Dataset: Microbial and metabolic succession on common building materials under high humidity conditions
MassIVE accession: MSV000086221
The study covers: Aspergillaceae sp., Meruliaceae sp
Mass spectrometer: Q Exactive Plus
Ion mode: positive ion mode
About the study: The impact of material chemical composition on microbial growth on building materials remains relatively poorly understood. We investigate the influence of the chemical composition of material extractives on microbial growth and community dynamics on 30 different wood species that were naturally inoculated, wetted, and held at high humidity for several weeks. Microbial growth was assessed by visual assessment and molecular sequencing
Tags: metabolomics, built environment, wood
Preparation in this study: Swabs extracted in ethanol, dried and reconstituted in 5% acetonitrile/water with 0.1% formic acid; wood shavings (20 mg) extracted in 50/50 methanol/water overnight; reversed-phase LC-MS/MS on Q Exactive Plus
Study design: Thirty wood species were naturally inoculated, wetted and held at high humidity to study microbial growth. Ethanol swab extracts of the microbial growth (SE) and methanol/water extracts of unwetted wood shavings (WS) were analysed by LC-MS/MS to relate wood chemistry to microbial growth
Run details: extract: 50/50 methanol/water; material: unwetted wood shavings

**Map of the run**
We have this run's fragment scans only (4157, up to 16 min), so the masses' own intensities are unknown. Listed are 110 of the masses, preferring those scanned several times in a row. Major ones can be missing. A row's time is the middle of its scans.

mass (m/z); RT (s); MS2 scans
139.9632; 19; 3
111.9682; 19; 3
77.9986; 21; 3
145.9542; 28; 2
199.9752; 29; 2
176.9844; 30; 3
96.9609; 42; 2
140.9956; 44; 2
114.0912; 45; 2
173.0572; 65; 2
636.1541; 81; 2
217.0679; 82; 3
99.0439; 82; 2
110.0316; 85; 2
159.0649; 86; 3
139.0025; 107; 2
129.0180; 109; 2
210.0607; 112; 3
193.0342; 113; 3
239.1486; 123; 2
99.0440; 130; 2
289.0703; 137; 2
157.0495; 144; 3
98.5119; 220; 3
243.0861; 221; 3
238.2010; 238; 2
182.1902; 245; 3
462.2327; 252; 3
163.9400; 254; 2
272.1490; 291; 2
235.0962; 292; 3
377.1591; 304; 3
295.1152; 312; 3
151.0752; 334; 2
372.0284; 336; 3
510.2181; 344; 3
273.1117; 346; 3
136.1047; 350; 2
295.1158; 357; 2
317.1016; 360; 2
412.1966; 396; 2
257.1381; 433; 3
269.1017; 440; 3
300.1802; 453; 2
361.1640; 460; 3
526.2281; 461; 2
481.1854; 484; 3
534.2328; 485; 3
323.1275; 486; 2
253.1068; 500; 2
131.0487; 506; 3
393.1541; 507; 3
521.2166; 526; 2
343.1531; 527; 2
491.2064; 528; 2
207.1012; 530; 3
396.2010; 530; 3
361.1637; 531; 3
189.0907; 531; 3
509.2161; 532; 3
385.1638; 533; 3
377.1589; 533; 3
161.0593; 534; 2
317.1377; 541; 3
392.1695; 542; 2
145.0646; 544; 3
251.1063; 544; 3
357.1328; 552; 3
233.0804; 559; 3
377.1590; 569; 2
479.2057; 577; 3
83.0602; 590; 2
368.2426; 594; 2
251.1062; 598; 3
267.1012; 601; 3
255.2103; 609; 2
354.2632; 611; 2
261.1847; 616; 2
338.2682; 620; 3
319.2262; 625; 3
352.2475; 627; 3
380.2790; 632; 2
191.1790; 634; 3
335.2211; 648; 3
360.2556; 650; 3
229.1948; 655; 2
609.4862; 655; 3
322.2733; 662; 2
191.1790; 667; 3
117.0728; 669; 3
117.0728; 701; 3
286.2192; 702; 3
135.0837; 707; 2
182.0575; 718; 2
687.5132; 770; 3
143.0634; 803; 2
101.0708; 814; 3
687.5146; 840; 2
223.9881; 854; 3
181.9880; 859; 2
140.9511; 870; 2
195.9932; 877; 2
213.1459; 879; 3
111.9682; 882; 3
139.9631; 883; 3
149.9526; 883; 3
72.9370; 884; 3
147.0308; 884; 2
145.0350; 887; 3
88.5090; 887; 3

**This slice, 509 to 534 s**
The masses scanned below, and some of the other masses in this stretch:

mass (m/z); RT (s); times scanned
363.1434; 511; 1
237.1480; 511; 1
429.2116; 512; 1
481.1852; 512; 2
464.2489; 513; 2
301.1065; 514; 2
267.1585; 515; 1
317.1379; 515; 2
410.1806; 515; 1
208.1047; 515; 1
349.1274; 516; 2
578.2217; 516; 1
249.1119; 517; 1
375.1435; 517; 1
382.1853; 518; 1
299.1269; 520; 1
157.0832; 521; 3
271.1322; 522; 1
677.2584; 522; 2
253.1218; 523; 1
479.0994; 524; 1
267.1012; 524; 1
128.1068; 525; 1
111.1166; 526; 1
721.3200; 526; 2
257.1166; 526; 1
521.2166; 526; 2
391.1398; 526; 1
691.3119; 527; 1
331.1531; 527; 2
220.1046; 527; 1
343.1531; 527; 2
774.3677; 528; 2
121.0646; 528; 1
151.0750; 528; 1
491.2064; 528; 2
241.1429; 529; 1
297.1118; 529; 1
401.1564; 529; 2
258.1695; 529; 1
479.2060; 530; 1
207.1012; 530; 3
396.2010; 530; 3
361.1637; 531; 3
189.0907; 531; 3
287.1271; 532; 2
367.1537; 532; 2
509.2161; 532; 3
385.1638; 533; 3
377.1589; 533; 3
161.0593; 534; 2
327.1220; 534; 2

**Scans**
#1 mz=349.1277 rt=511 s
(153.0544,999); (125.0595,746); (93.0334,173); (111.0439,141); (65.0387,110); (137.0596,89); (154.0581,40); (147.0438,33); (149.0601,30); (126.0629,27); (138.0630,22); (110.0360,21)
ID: C18H21O7+; most likely C18H20O7 as [M+H]+. No structure assigned. Estimated probability 0.86.
Peak formulas, by exact mass:
  65.0387 C5H5+
  93.0334 C6H5O+
  111.0439 C6H7O2+
  125.0595 C7H9O2+
  137.0596 C8H9O2+
  153.0544 C8H9O3+
Structure candidates for C18H20O7 [M+H]+, most likely first:
  COc1cc(C(O)C(CO)Oc2ccc(C=O)cc2OC)ccc1O, p=0.17
  COc1cc(C2Oc3cc(CO)cc(OC)c3OC2CO)ccc1O, p=0.05
  not listed, p=0.78

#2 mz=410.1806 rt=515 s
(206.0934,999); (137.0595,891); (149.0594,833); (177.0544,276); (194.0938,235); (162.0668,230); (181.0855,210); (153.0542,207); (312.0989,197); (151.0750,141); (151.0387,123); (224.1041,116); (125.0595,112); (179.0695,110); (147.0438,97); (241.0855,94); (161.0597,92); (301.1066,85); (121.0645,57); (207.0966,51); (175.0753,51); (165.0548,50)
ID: Ion formula probably C20H28NO8+. Estimated probability 0.90.
Peak formulas, by exact mass:
  121.0645 C8H9O+
  125.0595 C7H9O2+
  137.0595 C8H9O2+
  147.0438 C9H7O2+
  149.0594 C9H9O2+
  151.0387 C8H7O3+
  151.0750 C9H11O2+
  153.0542 C8H9O3+
  161.0597 C10H9O2+
  162.0668 C10H10O2+•
  165.0548 C9H9O3+
  175.0753 C11H11O2+
  177.0544 C10H9O3+
  179.0695 C10H11O3+
  181.0855 C10H13O3+
  194.0938 C11H14O3+•
  206.0934 C12H14O3+•
  224.1041 C12H16O4+•
  301.1066 C17H17O5+
  312.0989 C18H16O5+•

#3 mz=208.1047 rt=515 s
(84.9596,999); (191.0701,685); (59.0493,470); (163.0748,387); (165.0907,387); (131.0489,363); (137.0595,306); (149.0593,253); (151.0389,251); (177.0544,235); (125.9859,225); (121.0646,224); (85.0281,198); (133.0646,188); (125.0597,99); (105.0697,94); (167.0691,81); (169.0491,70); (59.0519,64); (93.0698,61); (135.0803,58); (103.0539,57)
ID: C12H15O3+; most likely C12H14O3 as [M+H]+. No structure assigned. The selected precursor is its M+1 isotope peak. Estimated probability 0.81.

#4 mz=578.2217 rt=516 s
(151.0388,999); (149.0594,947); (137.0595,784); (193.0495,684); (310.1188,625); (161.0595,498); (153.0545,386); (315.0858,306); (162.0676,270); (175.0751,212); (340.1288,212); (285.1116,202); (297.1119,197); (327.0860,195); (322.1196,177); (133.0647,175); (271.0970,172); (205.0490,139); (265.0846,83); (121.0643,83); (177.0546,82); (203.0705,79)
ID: C28H36NO12+; most likely C28H32O12 as [M+NH4]+. No structure assigned. Estimated probability 0.99.
Peak formulas, by exact mass:
  121.0643 C8H9O+
  133.0647 C9H9O+
  137.0595 C8H9O2+
  149.0594 C9H9O2+
  151.0388 C8H7O3+
  153.0545 C8H9O3+
  161.0595 C10H9O2+
  162.0676 C10H10O2+•
  175.0751 C11H11O2+
  177.0546 C10H9O3+
  193.0495 C10H9O4+
  203.0705 C12H11O3+
  205.0490 C11H9O4+
  265.0846 C17H13O3+
  271.0970 C16H15O4+
  285.1116 C17H17O4+
  297.1119 C18H17O4+
  310.1188 C19H18O4+•
  315.0858 C17H15O6+
  322.1196 C20H18O4+•
  327.0860 C18H15O6+
Structure candidates for C28H32O12 [M+NH4]+, most likely first:
  COc1cc(C(O)C(CO)Oc2ccc(C(O)C(CO)Oc3ccc(C(=O)O)cc3OC)cc2OC)ccc1O (in silico), p=0.12
  not listed, p=0.88

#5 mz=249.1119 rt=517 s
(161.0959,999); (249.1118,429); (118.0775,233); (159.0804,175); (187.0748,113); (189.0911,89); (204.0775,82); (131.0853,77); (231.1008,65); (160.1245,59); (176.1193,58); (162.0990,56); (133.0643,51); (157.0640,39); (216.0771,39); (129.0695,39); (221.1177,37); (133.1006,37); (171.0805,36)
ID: Ion formula C14H17O4+; adduct and structure open. Estimated probability 0.99.
Peak formulas, by exact mass:
  118.0775 C9H10+•
  131.0853 C10H11+
  133.0643 C9H9O+
  159.0804 C11H11O+ (C3H6O3 lost)
  161.0959 C11H13O+ (C3H4O3 lost)
  187.0748 C12H11O2+ (C2H6O2 lost)
  189.0911 C12H13O2+ (C2H4O2 lost)
  231.1008 C14H15O3+ (H2O lost)
  249.1118 C14H17O4+ precursor

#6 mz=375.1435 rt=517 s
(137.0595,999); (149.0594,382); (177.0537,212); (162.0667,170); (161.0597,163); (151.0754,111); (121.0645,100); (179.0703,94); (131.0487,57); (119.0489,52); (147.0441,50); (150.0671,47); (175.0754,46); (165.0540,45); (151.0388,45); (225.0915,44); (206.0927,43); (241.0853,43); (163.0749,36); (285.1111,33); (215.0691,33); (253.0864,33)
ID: C20H23O7+; most likely C20H22O7 as [M+H]+. No structure assigned. Estimated probability 0.84.
Peak formulas, by exact mass:
  119.0489 C8H7O+
  121.0645 C8H9O+
  131.0487 C9H7O+
  137.0595 C8H9O2+
  147.0441 C9H7O2+
  149.0594 C9H9O2+
  151.0388 C8H7O3+
  151.0754 C9H11O2+
  161.0597 C10H9O2+
  162.0667 C10H10O2+•
  165.0540 C9H9O3+
  175.0754 C11H11O2+
  177.0537 C10H9O3+
  179.0703 C10H11O3+
  225.0915 C15H13O2+
  241.0853 C15H13O3+
Structure candidates for C20H22O7 [M+H]+, most likely first:
  Erythro-Guaiacylglycerol-beta-coniferyl aldehyde ether, COc1cc(C(O)C(CO)Oc2ccc(C=CC=O)cc2OC)ccc1O, p=0.07
  COc1cc(C(Oc2ccc(C=CC=O)cc2OC)C(O)CO)ccc1O, p=0.03
  not listed, p=0.90

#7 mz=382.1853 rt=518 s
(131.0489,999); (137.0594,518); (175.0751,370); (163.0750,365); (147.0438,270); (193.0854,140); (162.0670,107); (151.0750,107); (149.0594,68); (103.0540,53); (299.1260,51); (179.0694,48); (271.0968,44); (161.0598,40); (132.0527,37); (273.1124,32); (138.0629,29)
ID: C19H28NO7+; most likely C19H24O7 as [M+NH4]+. No structure assigned. Estimated probability 0.99.
Peak formulas, by exact mass:
  103.0540 C8H7+
  131.0489 C9H7O+
  137.0594 C8H9O2+
  147.0438 C9H7O2+
  149.0594 C9H9O2+
  151.0750 C9H11O2+
  161.0598 C10H9O2+
  162.0670 C10H10O2+•
  163.0750 C10H11O2+
  175.0751 C11H11O2+
  179.0694 C10H11O3+
  193.0854 C11H13O3+
  271.0968 C16H15O4+
Structure candidates for C19H24O7 [M+NH4]+, most likely first:
  COc1cc(C(O)C(CO)Oc2ccc(CCCO)cc2O)ccc1O, p=0.21
  not listed, p=0.79

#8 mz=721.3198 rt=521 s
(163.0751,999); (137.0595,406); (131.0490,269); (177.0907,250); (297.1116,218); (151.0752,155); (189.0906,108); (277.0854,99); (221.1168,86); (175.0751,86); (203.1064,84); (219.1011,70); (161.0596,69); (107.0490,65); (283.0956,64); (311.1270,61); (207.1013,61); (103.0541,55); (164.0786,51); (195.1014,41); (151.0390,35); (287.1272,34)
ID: Ion formula C40H49O12+; adduct and structure open. Estimated probability 0.96.
Peak formulas, by exact mass:
  103.0541 C8H7+
  107.0490 C7H7O+
  131.0490 C9H7O+
  137.0595 C8H9O2+
  151.0752 C9H11O2+
  161.0596 C10H9O2+
  163.0751 C10H11O2+
  175.0751 C11H11O2+
  177.0907 C11H13O2+
  189.0906 C12H13O2+
  195.1014 C11H15O3+
  203.1064 C13H15O2+
  207.1013 C12H15O3+
  219.1011 C13H15O3+
  221.1168 C13H17O3+
  277.0854 C18H13O3+
  283.0956 C17H15O4+
  297.1116 C18H17O4+
  311.1270 C19H19O4+
Structure candidates, most likely first:
  Dihydrodehydrodiconiferyl alcohol, COc1cc(C2Oc3c(OC)cc(CCCO)cc3C2CO)ccc1O as [2M+H]+, p=0.12
  COc1cc(CC(CO)C(COCC2C(c3ccc(O)c(OC)c3)OC(c3ccc(O)c(OC)c3)C2CO)Cc2ccc(O)c(OC)c2)ccc1O as [M+H]+, p=0.08
  not listed, p=0.80

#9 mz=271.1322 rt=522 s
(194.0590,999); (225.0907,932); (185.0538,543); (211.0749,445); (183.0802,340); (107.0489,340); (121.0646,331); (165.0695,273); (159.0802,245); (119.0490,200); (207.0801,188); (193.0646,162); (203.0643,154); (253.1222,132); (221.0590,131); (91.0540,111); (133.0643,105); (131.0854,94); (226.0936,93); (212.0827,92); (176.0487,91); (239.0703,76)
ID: C17H19O3+; most likely C17H18O3 as [M+H]+. No structure assigned. Estimated probability 0.92.
Peak formulas, by exact mass:
  91.0540 C7H7+
  107.0489 C7H7O+
  119.0490 C8H7O+
  121.0646 C8H9O+
  131.0854 C10H11+
  133.0643 C9H9O+
  159.0802 C11H11O+
  165.0695 C13H9+
  183.0802 C13H11O+ (C4H8O2 lost)
  193.0646 C14H9O+
  207.0801 C15H11O+
  211.0749 C14H11O2+ (C3H8O lost)
  225.0907 C15H13O2+ (C2H6O lost)
  253.1222 C17H17O2+ (H2O lost)

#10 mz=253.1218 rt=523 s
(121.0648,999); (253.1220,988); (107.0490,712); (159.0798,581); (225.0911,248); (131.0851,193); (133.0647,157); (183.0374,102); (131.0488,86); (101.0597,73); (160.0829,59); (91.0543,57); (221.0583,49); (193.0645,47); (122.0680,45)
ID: Comes out with scan 9, and together they fit one molecule, C17H18O3, as [M+H]+ there and [M+H-H2O]+ here. So this ion is probably C17H17O2+.
Peak formulas, by exact mass:
  91.0543 C7H7+
  101.0597 C5H9O2+
  107.0490 C7H7O+
  121.0648 C8H9O+
  131.0488 C9H7O+
  131.0851 C10H11+
  133.0647 C9H9O+
  159.0798 C11H11O+ (C6H6O lost)
  193.0645 C14H9O+ (C3H8O lost)
  225.0911 C15H13O2+ (C2H4 lost)
  253.1220 C17H17O2+ precursor

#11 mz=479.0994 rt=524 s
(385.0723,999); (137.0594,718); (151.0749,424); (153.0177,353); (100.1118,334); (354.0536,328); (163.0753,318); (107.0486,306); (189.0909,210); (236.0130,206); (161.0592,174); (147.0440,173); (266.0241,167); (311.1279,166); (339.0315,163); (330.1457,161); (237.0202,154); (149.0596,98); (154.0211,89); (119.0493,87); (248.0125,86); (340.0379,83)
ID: Formula candidates: C16H24N4O9PS+, score 0.22. By mass alone: 100.1118 C6H14N+.

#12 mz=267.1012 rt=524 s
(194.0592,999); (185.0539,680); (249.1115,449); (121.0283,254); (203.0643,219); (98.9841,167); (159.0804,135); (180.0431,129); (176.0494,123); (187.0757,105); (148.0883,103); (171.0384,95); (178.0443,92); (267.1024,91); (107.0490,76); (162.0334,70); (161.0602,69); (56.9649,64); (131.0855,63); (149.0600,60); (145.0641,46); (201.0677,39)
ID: Ion formula probably C17H15O3+. Some main peaks are unassigned, so the spectrum may be mixed.

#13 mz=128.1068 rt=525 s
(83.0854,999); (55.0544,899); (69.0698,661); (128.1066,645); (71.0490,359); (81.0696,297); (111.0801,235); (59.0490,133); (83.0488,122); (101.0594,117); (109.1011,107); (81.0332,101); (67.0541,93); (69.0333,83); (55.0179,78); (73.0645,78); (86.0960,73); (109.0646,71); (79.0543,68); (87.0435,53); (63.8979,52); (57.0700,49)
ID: Ion formula C7H14NO+; adduct and structure open. Estimated probability 0.99.
Peak formulas, by exact mass:
  55.0179 C3H3O+ (C4H11N lost)
  55.0544 C4H7+ (C3H7NO lost)
  57.0700 C4H9+ (C3H5NO lost)
  59.0490 C3H7O+ (C4H7N lost)
  67.0541 C5H7+ (C2H7NO lost)
  69.0333 C4H5O+ (C3H9N lost)
  69.0698 C5H9+ (C2H5NO lost)
  71.0490 C4H7O+ (C3H7N lost)
  73.0645 C4H9O+ (C3H5N lost)
  79.0543 C6H7+
  81.0696 C6H9+ (CH5NO lost)
  83.0488 C5H7O+ (C2H7N lost)
  83.0854 C6H11+ (CH3NO lost)
  86.0960 C5H12N+ (C2H2O lost)
  111.0801 C7H11O+ (NH3 lost)
  128.1066 C7H14NO+ precursor

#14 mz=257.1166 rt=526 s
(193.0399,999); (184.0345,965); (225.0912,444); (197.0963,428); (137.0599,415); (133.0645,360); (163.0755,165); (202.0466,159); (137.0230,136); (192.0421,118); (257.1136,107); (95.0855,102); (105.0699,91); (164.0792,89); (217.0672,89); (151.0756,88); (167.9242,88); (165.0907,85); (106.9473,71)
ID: Neutral losses: CH4O to 225.0912, C2H4O2 to 197.0963. By mass alone: 151.0756 C9H11O2+, 137.0599 C8H9O2+, 105.0699 C8H9+, 95.0855 C7H11+.

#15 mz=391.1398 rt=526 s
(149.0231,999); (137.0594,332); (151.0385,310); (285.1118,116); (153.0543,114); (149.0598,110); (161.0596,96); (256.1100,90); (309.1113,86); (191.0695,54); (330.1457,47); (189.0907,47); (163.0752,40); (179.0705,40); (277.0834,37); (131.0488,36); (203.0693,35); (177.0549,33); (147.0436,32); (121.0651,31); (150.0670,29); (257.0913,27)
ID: C20H23O8+; most likely C20H22O8 as [M+H]+. No structure assigned. Estimated probability 0.97.
Peak formulas, by exact mass:
  137.0594 C8H9O2+
  149.0231 C8H5O3+
  149.0598 C9H9O2+
  151.0385 C8H7O3+
  153.0543 C8H9O3+
  161.0596 C10H9O2+
  163.0752 C10H11O2+
  189.0907 C12H13O2+
  191.0695 C11H11O3+
  285.1118 C17H17O4+
  309.1113 C19H17O4+

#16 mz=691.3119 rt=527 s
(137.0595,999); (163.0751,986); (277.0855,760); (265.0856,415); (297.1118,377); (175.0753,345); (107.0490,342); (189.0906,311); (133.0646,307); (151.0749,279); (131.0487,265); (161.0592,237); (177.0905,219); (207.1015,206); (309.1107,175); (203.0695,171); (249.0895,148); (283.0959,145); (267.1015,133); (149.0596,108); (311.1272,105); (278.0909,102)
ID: Formula candidates: C39H47O11+, score 0.15. By mass alone: 107.0490 C7H7O+.

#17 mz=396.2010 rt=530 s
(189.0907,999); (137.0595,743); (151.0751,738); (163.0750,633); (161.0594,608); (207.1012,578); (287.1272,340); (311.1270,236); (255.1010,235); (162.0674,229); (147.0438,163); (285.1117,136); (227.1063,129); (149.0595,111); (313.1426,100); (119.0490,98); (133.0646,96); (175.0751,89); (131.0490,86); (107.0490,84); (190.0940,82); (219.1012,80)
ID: [M+NH4]+ of C20H26O7, probably 4,7,9,9'-Tetrahydroxy-3,3'-dimethoxy-8-O-4'-neolignan, COc1cc(C(O)C(CO)Oc2ccc(CCCO)cc2OC)ccc1O. Estimated probability 0.72.
Peak formulas, by exact mass:
  107.0490 C7H7O+ hydroxybenzyl
  119.0490 C8H7O+
  131.0490 C9H7O+
  133.0646 C9H9O+
  137.0595 C8H9O2+
  147.0438 C9H7O2+
  149.0595 C9H9O2+
  151.0751 C9H11O2+
  161.0594 C10H9O2+
  162.0674 C10H10O2+•
  163.0750 C10H11O2+
  175.0751 C11H11O2+
  189.0907 C12H13O2+
  207.1012 C12H15O3+
  219.1012 C13H15O3+
  285.1117 C17H17O4+
  287.1272 C17H19O4+
  311.1270 C19H19O4+
  313.1426 C19H21O4+
Structure candidates for C20H26O7 [M+NH4]+, most likely first:
  4,7,9,9'-Tetrahydroxy-3,3'-dimethoxy-8-O-4'-neolignan, COc1cc(C(O)C(CO)Oc2ccc(CCCO)cc2OC)ccc1O, p=0.72
  not listed, p=0.28

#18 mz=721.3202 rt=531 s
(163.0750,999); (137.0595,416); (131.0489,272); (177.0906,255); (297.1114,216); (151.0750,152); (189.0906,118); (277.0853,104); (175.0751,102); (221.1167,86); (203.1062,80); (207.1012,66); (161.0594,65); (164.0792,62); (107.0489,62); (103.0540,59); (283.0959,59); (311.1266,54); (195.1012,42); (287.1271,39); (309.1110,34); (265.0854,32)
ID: Ion formula C40H49O12+; adduct and structure open. Estimated probability 0.96.
Peak formulas, by exact mass:
  103.0540 C8H7+
  107.0489 C7H7O+
  131.0489 C9H7O+
  137.0595 C8H9O2+
  151.0750 C9H11O2+
  161.0594 C10H9O2+
  163.0750 C10H11O2+
  175.0751 C11H11O2+
  177.0906 C11H13O2+
  189.0906 C12H13O2+
  195.1012 C11H15O3+
  203.1062 C13H15O2+
  207.1012 C12H15O3+
  221.1167 C13H17O3+
  277.0853 C18H13O3+
  283.0959 C17H15O4+
  297.1114 C18H17O4+
  311.1266 C19H19O4+
Structure candidates, most likely first:
  Dihydrodehydrodiconiferyl alcohol, COc1cc(C2Oc3c(OC)cc(CCCO)cc3C2CO)ccc1O as [2M+H]+, p=0.12
  COc1cc(CC(CO)C(COCC2C(c3ccc(O)c(OC)c3)OC(c3ccc(O)c(OC)c3)C2CO)Cc2ccc(O)c(OC)c2)ccc1O as [M+H]+, p=0.08
  not listed, p=0.80

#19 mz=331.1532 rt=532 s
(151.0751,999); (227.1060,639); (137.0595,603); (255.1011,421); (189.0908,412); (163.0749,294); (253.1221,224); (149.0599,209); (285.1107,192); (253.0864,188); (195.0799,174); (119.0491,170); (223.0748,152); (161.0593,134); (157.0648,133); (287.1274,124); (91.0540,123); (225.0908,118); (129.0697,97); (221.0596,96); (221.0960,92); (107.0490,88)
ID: C19H23O5+; most likely C19H22O5 as [M+H]+. No structure assigned. Estimated probability 0.95.
Peak formulas, by exact mass:
  91.0540 C7H7+
  107.0490 C7H7O+
  119.0491 C8H7O+
  129.0697 C10H9+
  137.0595 C8H9O2+
  149.0599 C9H9O2+
  151.0751 C9H11O2+
  157.0648 C11H9O+
  161.0593 C10H9O2+
  163.0749 C10H11O2+
  189.0908 C12H13O2+
  195.0799 C14H11O+
  221.0960 C16H13O+
  225.0908 C15H13O2+
  227.1060 C15H15O2+
  253.0864 C16H13O3+
  253.1221 C17H17O2+ (C2H6O3 lost)
  255.1011 C16H15O3+ (C3H8O2 lost)
  287.1274 C17H19O4+ (C2H4O lost)

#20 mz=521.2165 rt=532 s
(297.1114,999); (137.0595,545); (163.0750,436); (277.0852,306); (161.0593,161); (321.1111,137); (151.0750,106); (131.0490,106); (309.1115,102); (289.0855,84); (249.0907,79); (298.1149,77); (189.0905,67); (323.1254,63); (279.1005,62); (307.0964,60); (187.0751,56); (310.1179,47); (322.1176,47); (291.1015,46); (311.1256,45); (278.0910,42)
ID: Ion formula C30H33O8+; adduct and structure open. Estimated probability 0.99.
Peak formulas, by exact mass:
  131.0490 C9H7O+
  137.0595 C8H9O2+
  151.0750 C9H11O2+
  161.0593 C10H9O2+
  163.0750 C10H11O2+
  187.0751 C12H11O2+
  189.0905 C12H13O2+
  249.0907 C17H13O2+
  277.0852 C18H13O3+
  279.1005 C18H15O3+
  289.0855 C19H13O3+
  291.1015 C19H15O3+
  297.1114 C18H17O4+
  307.0964 C19H15O4+
  309.1115 C19H17O4+
  321.1111 C20H17O4+

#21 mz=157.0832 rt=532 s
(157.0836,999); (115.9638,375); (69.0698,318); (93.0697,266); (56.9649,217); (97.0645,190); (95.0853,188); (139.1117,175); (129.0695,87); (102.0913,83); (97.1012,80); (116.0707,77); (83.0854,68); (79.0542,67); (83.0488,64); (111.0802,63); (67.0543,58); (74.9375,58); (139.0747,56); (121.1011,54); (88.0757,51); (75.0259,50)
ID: Ion formula probably C6H14NaO3+. This scan alone may not settle the call.

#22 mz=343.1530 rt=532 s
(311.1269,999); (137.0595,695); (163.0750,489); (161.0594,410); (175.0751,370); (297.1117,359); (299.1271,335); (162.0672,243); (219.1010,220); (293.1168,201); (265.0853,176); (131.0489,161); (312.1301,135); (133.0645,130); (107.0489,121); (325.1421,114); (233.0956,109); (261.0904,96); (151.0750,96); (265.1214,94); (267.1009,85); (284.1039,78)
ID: Elutes with scan 17, and together they fit one molecule, C20H26O7, as [M+NH4]+ there and [M+H-2H2O]+ here. That would make the ion C20H23O5+.
Peak formulas, by exact mass:
  107.0489 C7H7O+
  131.0489 C9H7O+
  133.0645 C9H9O+
  137.0595 C8H9O2+
  151.0750 C9H11O2+
  161.0594 C10H9O2+
  162.0672 C10H10O2+•
  163.0750 C10H11O2+
  175.0751 C11H11O2+
  219.1010 C13H15O3+
  233.0956 C17H13O+
  261.0904 C18H13O2+
  265.0853 C17H13O3+
  265.1214 C18H17O2+ (C2H6O3 lost)
  267.1009 C17H15O3+ (C3H8O2 lost)
  293.1168 C19H17O3+
  297.1117 C18H17O4+ (C2H6O lost)
  299.1271 C18H19O4+ (C2H4O lost)
  311.1269 C19H19O4+ (CH4O lost)
  325.1421 C20H21O4+ (H2O lost)

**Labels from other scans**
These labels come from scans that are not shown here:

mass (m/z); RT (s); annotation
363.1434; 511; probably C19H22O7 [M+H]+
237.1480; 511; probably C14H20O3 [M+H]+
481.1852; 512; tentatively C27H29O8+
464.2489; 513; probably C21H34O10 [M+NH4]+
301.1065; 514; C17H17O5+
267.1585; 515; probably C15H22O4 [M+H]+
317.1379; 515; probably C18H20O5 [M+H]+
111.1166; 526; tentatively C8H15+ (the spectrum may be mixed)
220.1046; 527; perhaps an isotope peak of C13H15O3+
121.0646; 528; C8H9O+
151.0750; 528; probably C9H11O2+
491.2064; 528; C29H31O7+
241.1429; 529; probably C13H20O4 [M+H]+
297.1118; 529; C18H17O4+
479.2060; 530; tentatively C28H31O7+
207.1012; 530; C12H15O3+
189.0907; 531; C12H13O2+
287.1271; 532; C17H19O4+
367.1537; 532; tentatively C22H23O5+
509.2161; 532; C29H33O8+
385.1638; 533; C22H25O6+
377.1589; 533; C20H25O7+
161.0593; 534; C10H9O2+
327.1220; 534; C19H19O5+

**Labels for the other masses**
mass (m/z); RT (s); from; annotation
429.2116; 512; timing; probably [M+H-H2O]+ of the molecule that gives 464.2489 (C21H34O10)
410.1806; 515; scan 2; tentatively C20H28NO8+
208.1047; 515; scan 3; perhaps an isotope peak of C12H15O3+
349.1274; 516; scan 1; probably C18H20O7 [M+H]+
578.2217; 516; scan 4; probably C28H32O12 [M+NH4]+
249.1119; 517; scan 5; C14H17O4+
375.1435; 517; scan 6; probably C20H22O7 [M+H]+
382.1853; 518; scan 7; probably C19H24O7 [M+NH4]+
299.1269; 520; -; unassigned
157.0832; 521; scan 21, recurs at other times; tentatively C6H14NaO3+ (perhaps background, or a peak's tail)
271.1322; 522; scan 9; probably C17H18O3 [M+H]+
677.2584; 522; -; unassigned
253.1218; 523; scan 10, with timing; probably [M+H-H2O]+ of the molecule that gives 271.1322 (C17H18O3)
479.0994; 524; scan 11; unassigned
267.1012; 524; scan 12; tentatively C17H15O3+ (the spectrum may be mixed)
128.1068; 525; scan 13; C7H14NO+
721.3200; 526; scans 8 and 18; C40H49O12+
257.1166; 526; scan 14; unassigned
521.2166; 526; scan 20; C30H33O8+
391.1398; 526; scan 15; probably C20H22O8 [M+H]+
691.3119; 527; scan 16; unassigned
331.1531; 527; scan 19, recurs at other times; probably C19H22O5 [M+H]+ (perhaps background, or a peak's tail)
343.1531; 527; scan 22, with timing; probably [M+H-2H2O]+ of the molecule that gives 396.2010 (C20H26O7)
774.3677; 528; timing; probably [2M+NH4]+ of the molecule that gives 396.2010 (C20H26O7)
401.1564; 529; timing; probably [M+Na]+ of the molecule that gives 396.2010 (C20H26O7)
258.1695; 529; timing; probably [M+NH4]+ of the molecule that gives 241.1429 (C13H20O4)
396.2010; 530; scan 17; likely 4,7,9,9'-Tetrahydroxy-3,3'-dimethoxy-8-O-4'-neolignan, C20H26O7 [M+NH4]+
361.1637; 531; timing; probably [M+H-H2O]+ of the molecule that gives 396.2010 (C20H26O7)

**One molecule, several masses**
- At 513 s, 2 masses probably come from one molecule, C21H34O10: 464.2489 [M+NH4]+ and 429.2116 [M+H-H2O]+.
- At 522 s, 2 masses probably come from one molecule, C17H18O3: 271.1322 [M+H]+ and 253.1218 [M+H-H2O]+.
- At 529 s, 2 masses probably come from one molecule, C13H20O4: 241.1429 [M+H]+ and 258.1695 [M+NH4]+.
- At 530 s, 5 masses probably come from one molecule, likely 4,7,9,9'-Tetrahydroxy-3,3'-dimethoxy-8-O-4'-neolignan (C20H26O7): 396.2010 [M+NH4]+, 401.1564 [M+Na]+, 361.1637 [M+H-H2O]+, 343.1531 [M+H-2H2O]+ and 774.3677 [2M+NH4]+.